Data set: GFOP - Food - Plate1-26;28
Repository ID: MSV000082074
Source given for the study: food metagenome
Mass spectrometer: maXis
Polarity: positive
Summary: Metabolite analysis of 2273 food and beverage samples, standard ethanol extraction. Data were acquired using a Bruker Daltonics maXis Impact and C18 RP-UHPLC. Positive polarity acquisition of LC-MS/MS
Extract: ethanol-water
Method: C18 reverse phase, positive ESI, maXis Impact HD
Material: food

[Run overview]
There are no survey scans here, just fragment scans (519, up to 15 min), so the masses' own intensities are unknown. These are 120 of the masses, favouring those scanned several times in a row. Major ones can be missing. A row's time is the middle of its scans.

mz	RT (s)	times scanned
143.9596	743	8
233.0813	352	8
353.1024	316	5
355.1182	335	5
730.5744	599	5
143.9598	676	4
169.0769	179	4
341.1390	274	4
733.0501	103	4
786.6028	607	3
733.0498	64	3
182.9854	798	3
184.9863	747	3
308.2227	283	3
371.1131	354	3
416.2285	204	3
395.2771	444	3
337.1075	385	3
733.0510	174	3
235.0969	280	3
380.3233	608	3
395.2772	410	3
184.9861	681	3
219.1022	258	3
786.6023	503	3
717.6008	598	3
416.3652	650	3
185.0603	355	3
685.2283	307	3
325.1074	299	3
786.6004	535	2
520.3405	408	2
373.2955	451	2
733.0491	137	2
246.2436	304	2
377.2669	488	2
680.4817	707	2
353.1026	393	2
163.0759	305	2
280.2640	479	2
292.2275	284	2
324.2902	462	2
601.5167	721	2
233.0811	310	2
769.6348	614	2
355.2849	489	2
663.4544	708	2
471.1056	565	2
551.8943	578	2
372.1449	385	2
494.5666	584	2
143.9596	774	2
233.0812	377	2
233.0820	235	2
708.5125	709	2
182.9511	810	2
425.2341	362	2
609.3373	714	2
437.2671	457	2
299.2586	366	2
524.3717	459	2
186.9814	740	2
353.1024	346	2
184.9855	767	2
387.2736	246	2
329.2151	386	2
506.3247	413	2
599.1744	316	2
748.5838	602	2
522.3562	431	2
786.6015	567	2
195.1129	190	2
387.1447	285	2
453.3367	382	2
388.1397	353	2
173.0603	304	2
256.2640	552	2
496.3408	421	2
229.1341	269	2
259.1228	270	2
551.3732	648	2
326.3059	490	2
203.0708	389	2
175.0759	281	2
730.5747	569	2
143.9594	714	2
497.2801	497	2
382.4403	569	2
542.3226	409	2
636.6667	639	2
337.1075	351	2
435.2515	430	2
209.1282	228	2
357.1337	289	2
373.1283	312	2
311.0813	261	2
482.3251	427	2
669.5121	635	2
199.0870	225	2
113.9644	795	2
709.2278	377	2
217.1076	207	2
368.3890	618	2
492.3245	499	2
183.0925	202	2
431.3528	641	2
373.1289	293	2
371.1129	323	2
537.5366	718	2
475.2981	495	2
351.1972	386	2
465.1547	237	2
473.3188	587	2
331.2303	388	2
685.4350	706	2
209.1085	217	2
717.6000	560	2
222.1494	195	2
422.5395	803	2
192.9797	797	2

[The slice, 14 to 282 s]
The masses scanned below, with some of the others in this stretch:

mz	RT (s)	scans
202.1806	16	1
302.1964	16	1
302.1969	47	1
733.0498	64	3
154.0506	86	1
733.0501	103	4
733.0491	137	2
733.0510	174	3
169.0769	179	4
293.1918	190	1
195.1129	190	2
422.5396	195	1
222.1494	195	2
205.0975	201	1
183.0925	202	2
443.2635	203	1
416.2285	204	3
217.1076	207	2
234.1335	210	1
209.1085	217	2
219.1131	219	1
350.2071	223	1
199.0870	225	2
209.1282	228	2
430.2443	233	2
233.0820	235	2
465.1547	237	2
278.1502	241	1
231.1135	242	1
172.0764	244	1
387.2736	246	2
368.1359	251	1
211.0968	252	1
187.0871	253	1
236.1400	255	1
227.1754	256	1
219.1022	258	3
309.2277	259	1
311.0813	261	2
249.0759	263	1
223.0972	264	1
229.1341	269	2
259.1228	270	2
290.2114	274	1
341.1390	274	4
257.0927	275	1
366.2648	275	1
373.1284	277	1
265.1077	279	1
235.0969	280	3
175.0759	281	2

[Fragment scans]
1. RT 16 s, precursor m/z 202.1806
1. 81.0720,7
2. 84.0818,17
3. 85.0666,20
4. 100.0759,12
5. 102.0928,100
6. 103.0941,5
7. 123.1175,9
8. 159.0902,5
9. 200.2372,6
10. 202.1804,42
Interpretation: 4-Hydroxy-1-(2-hydroxyethyl)-2,2,6,6-tetramethylpiperidine, C11H23NO2, [M+H]+, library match (level 2). SMILES CC1(C)CC(O)CC(C)(C)N1CCO.
Peak assignments: 84.0818: C5H10N+ tetrahydropyridinium (piperidine type); 102.0928: C5H12NO+ loss of C6H12O; 123.1175: C9H15+; 202.1804: C11H24NO2+ precursor

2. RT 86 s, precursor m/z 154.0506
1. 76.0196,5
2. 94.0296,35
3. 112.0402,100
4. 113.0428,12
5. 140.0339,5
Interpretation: Ion C7H8NO3+, likely [M+H]+ of C7H7NO3; structure open. Class: Pyridines and derivatives.
Peak assignments: 94.0296: C5H4NO+ loss of C2H4O2; 112.0402: C5H6NO2+ loss of C2H2O

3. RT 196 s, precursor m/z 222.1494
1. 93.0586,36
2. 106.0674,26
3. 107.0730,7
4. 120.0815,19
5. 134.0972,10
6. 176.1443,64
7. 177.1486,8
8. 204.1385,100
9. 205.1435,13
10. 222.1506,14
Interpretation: Tentative composition C13H20NO2+. This spectrum alone may not be enough to confirm it.

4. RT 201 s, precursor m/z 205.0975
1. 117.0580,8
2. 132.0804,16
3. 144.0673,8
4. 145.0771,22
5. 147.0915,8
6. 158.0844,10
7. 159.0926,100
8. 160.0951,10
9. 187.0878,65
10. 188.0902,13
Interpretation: Ion C11H13N2O2+, likely [M+H]+ of C11H12N2O2; structure open.
Peak assignments: 145.0771: C9H9N2+ loss of C2H4O2; 159.0926: C10H11N2+ loss of CH2O2; 187.0878: C11H11N2O+ loss of H2O

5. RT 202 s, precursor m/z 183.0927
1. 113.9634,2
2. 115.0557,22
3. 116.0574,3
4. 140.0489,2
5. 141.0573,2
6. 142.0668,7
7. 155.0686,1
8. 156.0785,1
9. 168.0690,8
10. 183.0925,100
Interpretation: Ion C12H11N2+, likely [M+H]+ of C12H10N2; structure open. A better scan would help confirm this.
Candidates for C12H10N2 [M+H]+, with the chance of each: Harman, Cc1nccc2c1[nH]c1ccccc12 (0.24); Marinoquinoline A, Cc1nc2ccccc2c2cc[nH]c12 (0.05); none of these (0.71)
Peak assignments: 115.0557: C9H7+ loss of C3H4N2; 142.0668: C10H8N+ loss of C2H3N; 168.0690: C11H8N2+•; 183.0925: C12H11N2+ precursor

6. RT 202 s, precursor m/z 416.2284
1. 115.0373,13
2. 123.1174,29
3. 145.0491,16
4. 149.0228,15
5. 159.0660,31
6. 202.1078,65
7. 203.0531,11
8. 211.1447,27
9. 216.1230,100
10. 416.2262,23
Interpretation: Composition C20H34NO8+; not identified further. A better scan would help confirm this.

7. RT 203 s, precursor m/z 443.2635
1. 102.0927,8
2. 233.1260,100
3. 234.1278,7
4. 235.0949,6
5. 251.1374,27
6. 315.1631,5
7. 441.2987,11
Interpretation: Composition C22H36N4NaO4+; not identified further.
Peak assignments: 102.0927: C5H12NO+; 233.1260: C8H17N4O4+; 235.0949: C11H16NaO4+; 251.1374: C11H20N2NaO3+ loss of C11H16N2O

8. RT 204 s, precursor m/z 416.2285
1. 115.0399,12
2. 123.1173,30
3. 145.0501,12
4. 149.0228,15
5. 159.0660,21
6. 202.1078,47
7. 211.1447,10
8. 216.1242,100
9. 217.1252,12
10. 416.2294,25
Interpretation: Ion C20H34NO8+, likely [M+H]+ of C20H33NO8; structure open.
Candidates for C20H33NO8 [M+H]+, with the chance of each: COC(=O)CCC(=O)OCCN1C(C)(C)CC(OC(=O)CCC(=O)O)CC1(C)C (in silico) (0.17); none of these (0.83)
Peak assignments: 115.0399: C5H7O3+; 123.1173: C9H15+; 145.0501: C6H9O4+; 159.0660: C7H11O4+; 216.1242: C10H18NO4+; 416.2294: C20H34NO8+ precursor

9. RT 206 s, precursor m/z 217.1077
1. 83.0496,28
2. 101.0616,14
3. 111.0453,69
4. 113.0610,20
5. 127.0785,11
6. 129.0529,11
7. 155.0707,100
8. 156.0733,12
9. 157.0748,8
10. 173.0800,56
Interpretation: Composition C10H17O5+; not identified further. Another ion of the same compound would help confirm this.
Peak assignments: 83.0496: C5H7O+ loss of C5H10O4; 111.0453: C6H7O2+ loss of C4H10O3; 113.0610: C6H9O2+ loss of C4H8O3; 155.0707: C8H11O3+ loss of C2H6O2

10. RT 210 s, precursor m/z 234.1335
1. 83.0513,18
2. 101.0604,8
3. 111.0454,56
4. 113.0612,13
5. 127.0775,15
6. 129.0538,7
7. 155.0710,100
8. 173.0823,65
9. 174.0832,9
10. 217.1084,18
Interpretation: Tentatively Lactone G (AA-DEG), O=C1CCCCC(=O)OCCOCCO1 (C10H16O5, [M+NH4]+).
Candidates for C10H16O5 [M+NH4]+, with the chance of each: Lactone G (AA-DEG), O=C1CCCCC(=O)OCCOCCO1 (0.68); 6-O-ethenyl 1-O-(2-hydroxyethyl) hexanedioate, C=COC(=O)CCCCC(=O)OCCO (0.07); 6-(2-ethenoxyethoxy)-6-oxohexanoic acid, C=COCCOC(=O)CCCCC(=O)O (0.04); 8-(2-hydroxyethoxy)-1,4-dioxaspiro[4.5]decan-6-one, O=C1CC(OCCO)CCC12OCCO2 (0.03); none of these (0.18)
Peak assignments: 101.0604: C5H9O2+ loss of C5H11NO3; 111.0454: C6H7O2+; 113.0612: C6H9O2+ loss of C4H11NO3; 155.0710: C8H11O3+; 173.0823: C8H13O4+ loss of C2H7NO; 217.1084: C10H17O5+ loss of NH3

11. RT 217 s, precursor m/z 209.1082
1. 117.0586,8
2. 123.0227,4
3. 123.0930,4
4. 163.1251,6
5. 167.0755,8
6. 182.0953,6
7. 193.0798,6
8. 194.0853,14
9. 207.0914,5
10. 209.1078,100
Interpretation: Ion C14H13N2+, likely [M+H]+ of C14H12N2; structure open.

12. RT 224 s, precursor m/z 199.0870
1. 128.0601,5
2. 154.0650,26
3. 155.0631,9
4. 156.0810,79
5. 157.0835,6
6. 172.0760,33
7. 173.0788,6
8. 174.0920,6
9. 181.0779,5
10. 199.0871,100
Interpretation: Tentative composition C12H11N2O+. This spectrum alone may not be enough to confirm it.
Candidates for C12H10N2O [M+H]+, with the chance of each: OCc1nccc2c1[nH]c1ccccc12 (0.14); 9H-pyrido[3,4-b]indol-3-ylmethanol, OCc1cc2c(cn1)[nH]c1ccccc12 (0.09); none of these (0.77)
Peak assignments: 156.0810: C11H10N+ loss of HNCO; 172.0760: C11H10NO+ loss of HCN; 181.0779: C12H9N2+ loss of H2O; 199.0871: C12H11N2O+ precursor

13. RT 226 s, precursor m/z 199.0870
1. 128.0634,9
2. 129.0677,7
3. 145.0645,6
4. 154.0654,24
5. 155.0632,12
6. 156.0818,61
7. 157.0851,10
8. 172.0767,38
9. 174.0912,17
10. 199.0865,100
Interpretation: Ion C12H11N2O+, likely [M+H]+ of C12H10N2O; structure open. Class: Pyridines and derivatives.
Candidates, with the chance of each: 5-phenylpyridine-3-carboxamide, NC(=O)c1cncc(-c2ccccc2)c1 as [M+H]+ (0.38); cycloocta[b]pyridine-3-carboxamide, NC(=O)c1cnc2c(c1)C=CC=CC=C2 as [M+H]+ (0.07); 1-phenylpyridin-1-ium-3-carboxamide, NC(=O)c1ccc[n+](-c2ccccc2)c1 as [M]+ (0.03); none of these (0.52)
Peak assignments: 128.0634: C10H8+•; 154.0654: C11H8N+ loss of CH3NO; 156.0818: C11H10N+ loss of HNCO; 172.0767: C11H10NO+ loss of HCN; 199.0865: C12H11N2O+ precursor

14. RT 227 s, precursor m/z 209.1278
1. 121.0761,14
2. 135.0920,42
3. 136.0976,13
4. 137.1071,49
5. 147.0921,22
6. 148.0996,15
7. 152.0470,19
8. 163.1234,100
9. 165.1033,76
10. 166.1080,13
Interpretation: Neutral losses: CH2O2 to 163.1234. Fragments with one fitting formula: 165.1033 C9H13N2O+, 163.1234 C10H15N2+, 147.0921 C9H11N2+, 135.0920 C8H11N2+.

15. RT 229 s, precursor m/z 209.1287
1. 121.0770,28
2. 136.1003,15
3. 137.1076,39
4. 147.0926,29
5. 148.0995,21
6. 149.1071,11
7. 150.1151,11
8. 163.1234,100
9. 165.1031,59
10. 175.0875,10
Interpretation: Composition C11H17N2O2+; not identified further.
Peak assignments: 121.0770: C7H9N2+ loss of C4H8O2; 136.1003: C8H12N2+•; 137.1076: C8H13N2+ loss of C3H4O2; 147.0926: C9H11N2+ loss of C2H6O2; 163.1234: C10H15N2+ loss of CH2O2; 165.1031: C9H13N2O+ loss of C2H4O; 175.0875: C10H11N2O+

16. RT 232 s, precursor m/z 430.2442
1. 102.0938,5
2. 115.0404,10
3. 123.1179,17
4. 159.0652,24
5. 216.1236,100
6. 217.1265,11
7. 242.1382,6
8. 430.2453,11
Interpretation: Fragments with one fitting formula: 123.1179 C9H15+, 115.0404 C5H7O3+.

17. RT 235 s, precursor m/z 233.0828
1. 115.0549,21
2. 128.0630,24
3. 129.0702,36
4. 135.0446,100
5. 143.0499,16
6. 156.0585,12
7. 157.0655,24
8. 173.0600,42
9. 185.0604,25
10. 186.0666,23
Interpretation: Fragments with one fitting formula: 129.0702 C10H9+, 115.0549 C9H7+.

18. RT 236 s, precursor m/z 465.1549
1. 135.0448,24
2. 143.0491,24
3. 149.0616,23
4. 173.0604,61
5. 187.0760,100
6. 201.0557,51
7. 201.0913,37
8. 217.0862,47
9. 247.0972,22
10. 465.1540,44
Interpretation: Tentative composition C26H25O8+.
Peak assignments: 135.0448: C8H7O2+; 149.0616: C9H9O2+; 173.0604: C11H9O2+; 187.0760: C12H11O2+; 201.0557: C12H9O3+; 247.0972: C14H15O4+; 465.1540: C26H25O8+ precursor

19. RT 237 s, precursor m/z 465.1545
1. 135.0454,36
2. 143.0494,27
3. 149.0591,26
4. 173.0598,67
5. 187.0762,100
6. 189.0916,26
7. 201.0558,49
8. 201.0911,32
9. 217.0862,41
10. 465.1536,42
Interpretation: Composition C26H25O8+; not identified further. Another ion of the same compound would help confirm this.
Peak assignments: 135.0454: C8H7O2+; 143.0494: C10H7O+; 187.0762: C12H11O2+; 189.0916: C12H13O2+; 201.0558: C12H9O3+; 465.1536: C26H25O8+ precursor

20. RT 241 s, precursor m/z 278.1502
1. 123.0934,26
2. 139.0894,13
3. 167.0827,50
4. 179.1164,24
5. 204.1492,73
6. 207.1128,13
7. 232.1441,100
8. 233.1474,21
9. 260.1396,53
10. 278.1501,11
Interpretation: Ion C14H20N3O3+, likely [M+H]+ of C14H19N3O3; structure open.

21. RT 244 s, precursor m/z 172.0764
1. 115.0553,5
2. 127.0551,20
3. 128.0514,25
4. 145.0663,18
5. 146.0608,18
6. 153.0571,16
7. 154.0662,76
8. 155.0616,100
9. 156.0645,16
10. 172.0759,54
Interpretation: Neutral losses: H2O to 154.0662, HCN to 145.0663, CH3NO to 127.0551. Fragments with one fitting formula: 127.0551 C10H7+.

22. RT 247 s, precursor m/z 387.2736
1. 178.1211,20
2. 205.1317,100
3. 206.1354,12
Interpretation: Composition C20H36N4NaO2+; not identified further.
Peak assignments: 178.1211: C9H17NNaO+; 205.1317: C10H18N2NaO+ loss of C10H18N2O

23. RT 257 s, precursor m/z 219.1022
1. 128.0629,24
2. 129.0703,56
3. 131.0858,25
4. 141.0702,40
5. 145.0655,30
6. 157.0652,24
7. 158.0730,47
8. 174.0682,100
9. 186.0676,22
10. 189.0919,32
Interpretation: Composition C13H15O3+; not identified further.
Peak assignments: 128.0629: C10H8+•; 129.0703: C10H9+ loss of C3H6O3; 131.0858: C10H11+ loss of C3H4O3; 141.0702: C11H9+ loss of C2H6O3; 145.0655: C10H9O+ loss of C3H6O2; 157.0652: C11H9O+ loss of C2H6O2; 158.0730: C11H10O+•; 174.0682: C11H10O2+•; 189.0919: C12H13O2+ loss of CH2O

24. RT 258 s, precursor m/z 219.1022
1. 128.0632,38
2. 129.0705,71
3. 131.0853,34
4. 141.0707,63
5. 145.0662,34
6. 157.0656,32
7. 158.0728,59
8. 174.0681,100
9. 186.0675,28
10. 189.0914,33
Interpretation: Composition C13H15O3+; not identified further.
Peak assignments: 128.0632: C10H8+•; 129.0705: C10H9+ loss of C3H6O3; 141.0707: C11H9+ loss of C2H6O3; 145.0662: C10H9O+ loss of C3H6O2; 157.0656: C11H9O+ loss of C2H6O2; 158.0728: C11H10O+•; 174.0681: C11H10O2+•; 189.0914: C12H13O2+ loss of CH2O

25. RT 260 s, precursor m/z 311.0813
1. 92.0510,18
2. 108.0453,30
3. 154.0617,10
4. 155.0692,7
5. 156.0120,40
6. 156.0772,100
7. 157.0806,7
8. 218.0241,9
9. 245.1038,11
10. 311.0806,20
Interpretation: Likely Sulfadimethoxine, COc1cc(NS(=O)(=O)c2ccc(N)cc2)nc(OC)n1 (C12H14N4O4S, [M+H]+). Class: Benzene and substituted derivatives.
Candidates for C12H14N4O4S [M+H]+, with the chance of each: Sulfadimethoxine, COc1cc(NS(=O)(=O)c2ccc(N)cc2)nc(OC)n1 (0.79); sulphamoprine, COc1cc(OC)nc(NS(=O)(=O)c2ccc(N)cc2)n1 (0.09); Sulfadoxine, COc1ncnc(NS(=O)(=O)c2ccc(N)cc2)c1OC (0.05); none of these (0.07)
Peak assignments: 92.0510: C6H6N+; 108.0453: C6H6NO+; 154.0617: C6H8N3O2+ loss of C6H7NO2S; 156.0120: C6H6NO2S+ loss of C6H9N3O2; 156.0772: C6H10N3O2+ loss of C6H5NO2S; 218.0241: C6H8N3O4S+ loss of C6H7N; 245.1038: C12H13N4O2+ loss of H2O2S; 311.0806: C12H15N4O4S+ precursor

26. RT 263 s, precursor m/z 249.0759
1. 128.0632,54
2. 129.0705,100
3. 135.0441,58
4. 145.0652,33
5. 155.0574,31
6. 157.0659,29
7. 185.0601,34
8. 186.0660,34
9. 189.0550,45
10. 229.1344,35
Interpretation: Ion C13H13O5+, likely [M+H]+ of C13H12O5; structure open.
Candidates for C13H12O5 [M+H]+, with the chance of each: O=C1OCC2C1Cc1cc3c(cc1C2O)OCO3 (0.15); O=C1OCC2C1COC2c1ccc2c(c1)OCO2 (0.11); OCC1=C(CO)C2OC1c1cc3c(cc12)OCO3 (0.07); none of these (0.67)
Peak assignments: 128.0632: C10H8+•; 129.0705: C10H9+ loss of C3H4O5; 135.0441: C8H7O2+ loss of C5H6O3; 145.0652: C10H9O+ loss of C3H4O4; 157.0659: C11H9O+ loss of C2H4O4; 185.0601: C12H9O2+ loss of CH2O2 + H2O; 189.0550: C11H9O3+ loss of C2H4O2

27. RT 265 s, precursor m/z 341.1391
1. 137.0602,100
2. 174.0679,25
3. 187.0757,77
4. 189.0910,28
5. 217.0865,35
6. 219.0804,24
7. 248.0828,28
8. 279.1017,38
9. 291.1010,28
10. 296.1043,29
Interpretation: Neutral formula C20H22O6 ([M+H-H2O]+); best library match Deoxypumilin, SMILES C12C(=C)C(=O)OC1C1C(C)=CC(=O)C1=C(C)C(OC(=O)C(C)=CC)C2O. Class: Lipids and lipid-like molecules > Fatty Acyls.
Peak assignments: 137.0602: C8H9O2+; 174.0679: C11H10O2+•; 187.0757: C12H11O2+ loss of C8H10O3; 217.0865: C13H13O3+ loss of C7H8O2

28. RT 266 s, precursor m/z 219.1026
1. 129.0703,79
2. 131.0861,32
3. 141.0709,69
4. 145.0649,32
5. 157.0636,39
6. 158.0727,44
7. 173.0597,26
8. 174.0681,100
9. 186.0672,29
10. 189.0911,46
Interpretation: Tentative composition C13H15O3+. A better scan would help confirm this.
Candidates for C13H16O4 [M+H-H2O]+, with the chance of each: COc1cc(C2OCC3COCC32)ccc1O (0.19); COc1ccc(C2OCC3COCC32)cc1O (0.07); COc1cc(C23COCC2COC3)ccc1O (0.03); none of these (0.71)
Peak assignments: 129.0703: C10H9+ loss of C3H6O3; 131.0861: C10H11+ loss of C3H4O3; 141.0709: C11H9+ loss of C2H6O3; 145.0649: C10H9O+ loss of C3H6O2; 158.0727: C11H10O+•; 174.0681: C11H10O2+•

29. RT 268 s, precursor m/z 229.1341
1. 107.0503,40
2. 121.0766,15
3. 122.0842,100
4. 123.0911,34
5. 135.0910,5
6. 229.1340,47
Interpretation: Ion C14H17N2O+, likely [M+H]+ of C14H16N2O; structure open.
Peak assignments: 107.0503: C7H7O+ loss of C7H10N2; 121.0766: C7H9N2+ loss of C7H8O; 122.0842: C7H10N2+•; 229.1340: C14H17N2O+ precursor

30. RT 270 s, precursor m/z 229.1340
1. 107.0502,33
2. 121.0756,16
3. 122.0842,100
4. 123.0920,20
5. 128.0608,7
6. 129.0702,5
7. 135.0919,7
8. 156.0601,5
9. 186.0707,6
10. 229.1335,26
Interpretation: Ion C14H17N2O+, likely [M+H]+ of C14H16N2O; structure open. This spectrum alone may not be enough to confirm it.
Peak assignments: 107.0502: C7H7O+ loss of C7H10N2; 122.0842: C7H10N2+•; 123.0920: C7H11N2+ loss of C7H6O; 129.0702: C10H9+ loss of C4H8N2O; 135.0919: C8H11N2+ loss of C6H6O; 229.1335: C14H17N2O+ precursor

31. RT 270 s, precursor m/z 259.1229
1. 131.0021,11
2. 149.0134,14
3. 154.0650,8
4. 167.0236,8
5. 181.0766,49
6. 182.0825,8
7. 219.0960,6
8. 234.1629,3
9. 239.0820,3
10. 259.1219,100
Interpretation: Neutral losses: C6H6 to 181.0766.

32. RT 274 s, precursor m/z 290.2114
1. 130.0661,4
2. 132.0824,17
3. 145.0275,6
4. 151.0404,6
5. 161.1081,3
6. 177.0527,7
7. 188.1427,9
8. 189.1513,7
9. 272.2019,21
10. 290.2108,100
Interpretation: Neutral losses: H2O to 272.2019. Fragments with one fitting formula: 132.0824 C9H10N+, 130.0661 C9H8N+.

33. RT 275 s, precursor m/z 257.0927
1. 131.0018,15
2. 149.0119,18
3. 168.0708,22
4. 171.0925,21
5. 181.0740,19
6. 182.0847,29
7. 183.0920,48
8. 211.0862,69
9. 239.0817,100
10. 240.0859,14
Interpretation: Ion C14H13N2O3+, likely [M+H]+ of C14H12N2O3; structure open.

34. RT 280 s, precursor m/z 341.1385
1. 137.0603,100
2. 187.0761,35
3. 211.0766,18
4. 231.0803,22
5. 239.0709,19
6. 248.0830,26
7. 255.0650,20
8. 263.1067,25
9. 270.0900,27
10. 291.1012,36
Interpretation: [M+H-H2O]+ of 5-[6-(3-hydroxy-4-methoxyphenyl)-1,3,3a,4,6,6a-hexahydrofuro[3,4-c]furan-3-yl]-2-methoxyphenol (C20H22O6); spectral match. COc1ccc(C2OCC3C(c4ccc(OC)c(O)c4)OCC23)cc1O. Compound class: Lignans, neolignans and related compounds / Furanoid lignans.
Peak assignments: 137.0603: C8H9O2+; 187.0761: C12H11O2+ loss of C8H10O3; 211.0766: C14H11O2+ loss of C6H10O3; 239.0709: C15H11O3+ loss of C5H10O2; 270.0900: C16H14O4+•

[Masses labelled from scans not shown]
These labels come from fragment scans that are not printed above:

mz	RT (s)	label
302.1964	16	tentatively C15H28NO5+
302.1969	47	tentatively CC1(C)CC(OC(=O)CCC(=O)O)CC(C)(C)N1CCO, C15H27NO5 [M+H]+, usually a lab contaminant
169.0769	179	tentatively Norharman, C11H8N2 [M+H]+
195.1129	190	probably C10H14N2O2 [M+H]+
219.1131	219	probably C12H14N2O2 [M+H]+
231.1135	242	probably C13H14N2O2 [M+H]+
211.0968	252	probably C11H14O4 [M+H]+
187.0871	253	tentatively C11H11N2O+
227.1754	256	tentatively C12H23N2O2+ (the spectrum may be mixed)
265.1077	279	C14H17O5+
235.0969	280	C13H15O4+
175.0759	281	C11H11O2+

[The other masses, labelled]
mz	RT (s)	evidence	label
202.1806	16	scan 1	putatively 4-Hydroxy-1-(2-hydroxyethyl)-2,2,6,6-tetramethylpiperidine, C11H23NO2 [M+H]+, usually a lab contaminant
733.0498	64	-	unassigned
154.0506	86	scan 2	probably C7H7NO3 [M+H]+
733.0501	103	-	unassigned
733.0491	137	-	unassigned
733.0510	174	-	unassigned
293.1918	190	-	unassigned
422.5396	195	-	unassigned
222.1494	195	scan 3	tentatively C13H20NO2+
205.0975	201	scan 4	probably C11H12N2O2 [M+H]+
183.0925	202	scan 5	probably C12H10N2 [M+H]+
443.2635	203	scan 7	C22H36N4NaO4+
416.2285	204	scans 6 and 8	probably C20H33NO8 [M+H]+
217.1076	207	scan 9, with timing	probably [M+H]+ of the molecule that gives 234.1335 (tentatively Lactone G (AA-DEG)), usually a lab contaminant
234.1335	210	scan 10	tentatively Lactone G (AA-DEG), C10H16O5 [M+NH4]+, usually a lab contaminant
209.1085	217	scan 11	probably C14H12N2 [M+H]+
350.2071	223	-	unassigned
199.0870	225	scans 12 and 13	probably C12H10N2O [M+H]+
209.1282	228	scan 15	C11H17N2O2+
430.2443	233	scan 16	unassigned
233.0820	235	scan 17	unassigned
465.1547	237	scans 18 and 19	tentatively C26H25O8+
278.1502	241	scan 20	probably C14H19N3O3 [M+H]+
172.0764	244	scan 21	unassigned
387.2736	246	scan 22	C20H36N4NaO2+
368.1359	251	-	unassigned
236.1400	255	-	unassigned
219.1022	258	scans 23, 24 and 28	C13H15O3+
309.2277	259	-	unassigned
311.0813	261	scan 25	likely Sulfadimethoxine, C12H14N4O4S [M+H]+, often an added standard
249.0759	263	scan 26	probably C13H12O5 [M+H]+
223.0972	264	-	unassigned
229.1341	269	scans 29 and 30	probably C14H16N2O [M+H]+
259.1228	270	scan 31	unassigned
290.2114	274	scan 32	unassigned
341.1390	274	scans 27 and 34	putatively Deoxypumilin, C20H22O6 [M+H-H2O]+
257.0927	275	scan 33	probably C14H12N2O3 [M+H]+
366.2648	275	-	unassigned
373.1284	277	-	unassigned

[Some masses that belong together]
- At 210 s, 2 masses probably come from one molecule, tentatively Lactone G (AA-DEG) (C10H16O5), usually a lab contaminant: 234.1335 [M+NH4]+ and 217.1076 [M+H]+.